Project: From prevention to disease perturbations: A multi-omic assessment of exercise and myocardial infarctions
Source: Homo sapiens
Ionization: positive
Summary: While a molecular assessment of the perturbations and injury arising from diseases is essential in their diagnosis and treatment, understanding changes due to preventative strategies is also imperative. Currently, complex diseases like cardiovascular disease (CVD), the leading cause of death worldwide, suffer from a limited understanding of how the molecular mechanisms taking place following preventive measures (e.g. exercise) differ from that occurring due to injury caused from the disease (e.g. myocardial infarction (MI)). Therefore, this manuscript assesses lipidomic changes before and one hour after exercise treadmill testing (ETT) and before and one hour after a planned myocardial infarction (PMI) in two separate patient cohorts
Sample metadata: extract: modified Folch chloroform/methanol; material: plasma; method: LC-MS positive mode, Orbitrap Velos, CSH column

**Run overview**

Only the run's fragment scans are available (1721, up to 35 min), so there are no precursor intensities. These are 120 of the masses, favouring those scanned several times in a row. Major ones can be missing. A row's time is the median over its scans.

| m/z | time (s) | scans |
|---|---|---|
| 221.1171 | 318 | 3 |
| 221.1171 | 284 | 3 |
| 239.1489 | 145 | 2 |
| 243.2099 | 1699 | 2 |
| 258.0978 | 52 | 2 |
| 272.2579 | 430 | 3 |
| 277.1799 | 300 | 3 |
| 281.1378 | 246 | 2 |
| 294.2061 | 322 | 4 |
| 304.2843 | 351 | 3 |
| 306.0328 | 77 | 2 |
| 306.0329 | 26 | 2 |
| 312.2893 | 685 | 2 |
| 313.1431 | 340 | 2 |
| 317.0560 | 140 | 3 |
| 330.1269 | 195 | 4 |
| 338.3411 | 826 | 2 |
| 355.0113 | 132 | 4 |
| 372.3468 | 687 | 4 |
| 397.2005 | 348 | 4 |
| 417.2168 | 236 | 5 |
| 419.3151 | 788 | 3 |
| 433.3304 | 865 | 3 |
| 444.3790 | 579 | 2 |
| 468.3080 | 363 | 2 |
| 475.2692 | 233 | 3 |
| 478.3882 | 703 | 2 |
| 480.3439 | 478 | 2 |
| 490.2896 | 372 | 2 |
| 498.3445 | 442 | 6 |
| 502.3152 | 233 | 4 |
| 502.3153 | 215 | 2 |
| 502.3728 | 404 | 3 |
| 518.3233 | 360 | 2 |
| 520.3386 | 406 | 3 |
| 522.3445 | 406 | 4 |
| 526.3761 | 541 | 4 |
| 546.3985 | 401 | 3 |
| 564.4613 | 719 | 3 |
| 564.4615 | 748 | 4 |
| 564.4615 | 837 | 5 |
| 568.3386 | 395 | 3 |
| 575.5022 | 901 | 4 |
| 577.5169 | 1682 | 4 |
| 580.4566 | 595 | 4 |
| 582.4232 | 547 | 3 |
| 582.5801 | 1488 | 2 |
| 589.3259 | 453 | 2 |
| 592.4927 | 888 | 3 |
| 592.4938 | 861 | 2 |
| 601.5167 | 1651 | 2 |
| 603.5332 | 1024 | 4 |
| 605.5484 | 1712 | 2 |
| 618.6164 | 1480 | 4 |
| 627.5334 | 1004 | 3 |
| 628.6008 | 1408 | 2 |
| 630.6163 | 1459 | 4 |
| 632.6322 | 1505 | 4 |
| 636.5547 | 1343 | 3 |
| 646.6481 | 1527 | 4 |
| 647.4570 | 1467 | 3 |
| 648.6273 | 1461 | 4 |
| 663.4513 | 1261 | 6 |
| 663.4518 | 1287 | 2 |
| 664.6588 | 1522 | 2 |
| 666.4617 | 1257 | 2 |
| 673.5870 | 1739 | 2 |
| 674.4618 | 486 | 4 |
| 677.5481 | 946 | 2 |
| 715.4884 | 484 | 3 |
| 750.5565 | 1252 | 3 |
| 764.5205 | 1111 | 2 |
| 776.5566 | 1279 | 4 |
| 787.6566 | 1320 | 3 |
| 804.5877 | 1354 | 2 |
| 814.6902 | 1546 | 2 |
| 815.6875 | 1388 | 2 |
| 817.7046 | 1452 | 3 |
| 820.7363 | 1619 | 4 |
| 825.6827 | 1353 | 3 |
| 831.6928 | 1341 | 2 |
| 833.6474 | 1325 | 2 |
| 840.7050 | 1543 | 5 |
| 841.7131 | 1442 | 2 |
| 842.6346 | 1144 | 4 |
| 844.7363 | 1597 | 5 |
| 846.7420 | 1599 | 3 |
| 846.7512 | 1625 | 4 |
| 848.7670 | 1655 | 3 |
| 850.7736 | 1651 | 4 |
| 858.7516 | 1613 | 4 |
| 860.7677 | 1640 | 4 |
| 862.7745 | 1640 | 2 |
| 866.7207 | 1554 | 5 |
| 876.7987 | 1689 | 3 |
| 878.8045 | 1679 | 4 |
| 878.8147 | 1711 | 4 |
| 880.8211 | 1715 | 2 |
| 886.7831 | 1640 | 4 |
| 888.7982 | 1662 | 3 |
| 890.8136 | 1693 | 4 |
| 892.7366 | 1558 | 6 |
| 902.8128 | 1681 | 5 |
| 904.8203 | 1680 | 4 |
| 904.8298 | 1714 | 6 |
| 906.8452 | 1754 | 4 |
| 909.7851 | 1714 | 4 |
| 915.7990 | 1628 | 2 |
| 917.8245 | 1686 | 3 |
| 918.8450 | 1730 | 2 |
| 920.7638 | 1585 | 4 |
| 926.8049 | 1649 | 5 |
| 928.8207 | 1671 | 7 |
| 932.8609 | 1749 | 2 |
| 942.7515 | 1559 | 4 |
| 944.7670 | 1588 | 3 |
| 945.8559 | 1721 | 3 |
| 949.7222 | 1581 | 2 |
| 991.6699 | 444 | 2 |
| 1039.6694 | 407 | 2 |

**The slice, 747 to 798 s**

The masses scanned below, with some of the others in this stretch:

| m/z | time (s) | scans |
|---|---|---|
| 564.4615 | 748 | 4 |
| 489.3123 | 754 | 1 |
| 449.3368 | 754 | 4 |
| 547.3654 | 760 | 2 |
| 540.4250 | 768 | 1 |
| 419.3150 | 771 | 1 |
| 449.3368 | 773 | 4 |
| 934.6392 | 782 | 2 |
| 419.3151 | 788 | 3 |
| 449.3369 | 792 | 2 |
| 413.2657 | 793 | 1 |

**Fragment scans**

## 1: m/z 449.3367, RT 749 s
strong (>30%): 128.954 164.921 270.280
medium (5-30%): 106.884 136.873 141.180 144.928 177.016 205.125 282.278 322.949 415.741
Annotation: Ion formula probably C26H45N2O4+. This scan alone may not settle the call.

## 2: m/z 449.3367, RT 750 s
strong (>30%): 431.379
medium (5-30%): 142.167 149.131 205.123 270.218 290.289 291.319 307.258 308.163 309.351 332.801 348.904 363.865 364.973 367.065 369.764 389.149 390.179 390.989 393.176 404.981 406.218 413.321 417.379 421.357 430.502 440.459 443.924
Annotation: Ion formula probably C26H45N2O4+. This scan alone may not settle the call. Some main peaks are unassigned, so the spectrum may be mixed.

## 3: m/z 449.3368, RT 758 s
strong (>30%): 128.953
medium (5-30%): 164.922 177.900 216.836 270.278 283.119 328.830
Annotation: Ion formula probably C26H45N2O4+. This scan alone may not settle the call.

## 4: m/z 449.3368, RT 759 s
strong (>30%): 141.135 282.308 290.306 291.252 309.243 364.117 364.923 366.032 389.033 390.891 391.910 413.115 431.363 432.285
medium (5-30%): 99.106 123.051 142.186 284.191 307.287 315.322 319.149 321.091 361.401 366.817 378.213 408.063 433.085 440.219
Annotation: Ion formula probably C26H45N2O4+. This scan alone may not settle the call. Some main peaks are unassigned, so the spectrum may be mixed.

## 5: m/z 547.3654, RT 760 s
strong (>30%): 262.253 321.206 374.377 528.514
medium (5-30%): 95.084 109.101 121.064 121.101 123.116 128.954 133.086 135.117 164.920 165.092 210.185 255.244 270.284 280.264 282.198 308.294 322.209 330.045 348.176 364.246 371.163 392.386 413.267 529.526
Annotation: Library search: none. No formula scored well. Fragments with one fitting formula: 135.117 C10H15+, 133.086 C6H13O3+, 123.116 C9H15+, 121.101 C9H13+, 109.101 C8H13+.

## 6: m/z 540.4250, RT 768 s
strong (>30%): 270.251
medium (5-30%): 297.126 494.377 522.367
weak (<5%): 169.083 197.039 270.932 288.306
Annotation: Ion formula probably C31H58NO6+. This scan alone may not settle the call.

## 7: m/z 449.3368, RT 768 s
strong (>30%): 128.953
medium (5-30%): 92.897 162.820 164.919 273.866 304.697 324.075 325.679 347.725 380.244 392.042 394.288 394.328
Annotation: Ion formula C26H45N2O4+; adduct and structure open. This scan alone may not settle the call.

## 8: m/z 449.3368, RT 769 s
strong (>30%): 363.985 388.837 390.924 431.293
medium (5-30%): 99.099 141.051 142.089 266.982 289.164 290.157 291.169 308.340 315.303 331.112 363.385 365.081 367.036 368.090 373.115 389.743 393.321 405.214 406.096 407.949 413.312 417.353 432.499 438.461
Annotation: Ion formula probably C26H45N2O4+. This scan alone may not settle the call. Some main peaks are unassigned, so the spectrum may be mixed.

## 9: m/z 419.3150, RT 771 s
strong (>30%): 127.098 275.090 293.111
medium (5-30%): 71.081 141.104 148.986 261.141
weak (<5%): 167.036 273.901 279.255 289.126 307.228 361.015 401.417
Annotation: Ion formula probably C26H43O4+. This scan alone may not settle the call. Some main peaks are unassigned, so the spectrum may be mixed.

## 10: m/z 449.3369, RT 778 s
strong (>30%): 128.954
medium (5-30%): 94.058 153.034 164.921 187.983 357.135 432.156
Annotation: Ion formula C26H45N2O4+; adduct and structure open. This scan alone may not settle the call.

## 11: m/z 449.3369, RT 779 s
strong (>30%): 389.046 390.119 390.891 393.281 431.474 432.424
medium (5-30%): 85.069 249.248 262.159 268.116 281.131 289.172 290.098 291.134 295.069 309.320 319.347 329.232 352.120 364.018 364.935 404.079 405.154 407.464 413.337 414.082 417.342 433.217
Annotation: Ion formula probably C26H45N2O4+. This scan alone may not settle the call. Some main peaks are unassigned, so the spectrum may be mixed.

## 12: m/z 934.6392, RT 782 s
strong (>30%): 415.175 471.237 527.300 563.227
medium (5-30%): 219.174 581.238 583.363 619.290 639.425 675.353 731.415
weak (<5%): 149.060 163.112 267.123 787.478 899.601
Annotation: [M+NH4]+ of C56H84O10; best candidate, uncertain: CC(C)(C)c1cc(CCC(=O)OCC(CO)(COC(=O)CCc2cc(C(C)(C)C)c(O)c(C(C)(C)C)c2)COC(=O)CCc2cc(C(C)(C)C)c(O)c(C(C)(C)C)c2)cc(C(C)(C)C)c1O.
Candidates for C56H84O10 [M+NH4]+, with the chance of each:
- CC(C)(C)c1cc(CCC(=O)OCC(CO)(COC(=O)CCc2cc(C(C)(C)C)c(O)c(C(C)(C)C)c2)COC(=O)CCc2cc(C(C)(C)C)c(O)c(C(C)(C)C)c2)cc(C(C)(C)C)c1O: 70%
- none of these: 30%
Fragment ions:
- 219.174 = C15H23O+
- 415.175 = C23H27O7+
- 471.237 = C27H35O7+
- 527.300 = C31H43O7+
- 581.238 = C32H37O10+
- 583.363 = C35H51O7+
- 639.425 = C39H59O7+

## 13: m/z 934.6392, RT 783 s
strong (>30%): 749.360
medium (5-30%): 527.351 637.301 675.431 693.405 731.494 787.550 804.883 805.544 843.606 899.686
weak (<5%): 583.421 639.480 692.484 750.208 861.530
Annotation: Ion formula probably C56H88NO10+. This scan alone may not settle the call. Some main peaks are unassigned, so the spectrum may be mixed.

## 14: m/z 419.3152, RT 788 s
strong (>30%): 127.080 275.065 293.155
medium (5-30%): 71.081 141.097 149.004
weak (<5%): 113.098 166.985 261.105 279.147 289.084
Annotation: Ion formula probably C26H43O4+. This scan alone may not settle the call. Some main peaks are unassigned, so the spectrum may be mixed.

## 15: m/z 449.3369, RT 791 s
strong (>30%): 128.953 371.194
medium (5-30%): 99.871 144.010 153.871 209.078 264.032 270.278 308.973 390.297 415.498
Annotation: Ion formula C26H45N2O4+; adduct and structure open. This scan alone may not settle the call.

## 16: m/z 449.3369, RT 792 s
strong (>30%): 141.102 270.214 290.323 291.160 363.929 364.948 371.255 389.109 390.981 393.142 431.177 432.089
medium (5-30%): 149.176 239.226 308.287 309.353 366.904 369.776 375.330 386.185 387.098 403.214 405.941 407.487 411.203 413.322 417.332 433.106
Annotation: Ion formula probably C26H45N2O4+. This scan alone may not settle the call. Some main peaks are unassigned, so the spectrum may be mixed.

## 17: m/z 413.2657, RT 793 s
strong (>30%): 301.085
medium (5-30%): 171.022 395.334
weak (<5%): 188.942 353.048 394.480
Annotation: Ion formula probably C24H38NaO4+. This scan alone may not settle the call.

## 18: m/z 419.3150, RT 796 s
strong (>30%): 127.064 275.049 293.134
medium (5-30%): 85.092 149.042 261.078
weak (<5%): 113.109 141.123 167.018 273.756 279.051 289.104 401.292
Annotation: Ion formula probably C26H43O4+. This scan alone may not settle the call. Some main peaks are unassigned, so the spectrum may be mixed.

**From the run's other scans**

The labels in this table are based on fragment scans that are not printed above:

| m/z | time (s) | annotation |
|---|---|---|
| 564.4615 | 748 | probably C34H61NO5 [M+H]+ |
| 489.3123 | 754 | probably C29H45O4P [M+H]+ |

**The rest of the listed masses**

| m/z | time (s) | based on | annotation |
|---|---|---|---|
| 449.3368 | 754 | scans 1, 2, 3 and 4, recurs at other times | tentatively C26H45N2O4+ (perhaps background, or a peak's tail) |
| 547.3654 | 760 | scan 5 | unassigned |
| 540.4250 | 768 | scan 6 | tentatively C31H58NO6+ |
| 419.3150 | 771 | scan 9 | tentatively C26H43O4+ (the spectrum may be mixed) |
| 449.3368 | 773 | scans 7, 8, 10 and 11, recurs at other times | probably C26H45N2O4+ (perhaps background, or a peak's tail) |
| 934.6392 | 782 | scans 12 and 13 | tentatively CC(C)(C)c1cc(CCC(=O)OCC(CO)(COC(=O)CCc2cc(C(C)(C)C)c(O)c(C(C)(C)C)c2)COC(=O)CCc2cc(C(C)(C)C)c(O)c(C(C)(C)C)c2)cc(C(C)(C)C)c1O, C56H84O10 [M+NH4]+, usually a lab contaminant |
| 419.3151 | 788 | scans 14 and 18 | tentatively C26H43O4+ (the spectrum may be mixed) |
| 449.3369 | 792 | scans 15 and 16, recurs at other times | probably C26H45N2O4+ (perhaps background, or a peak's tail) |
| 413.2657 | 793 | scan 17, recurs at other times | tentatively C24H38NaO4+ (perhaps background, or a peak's tail) |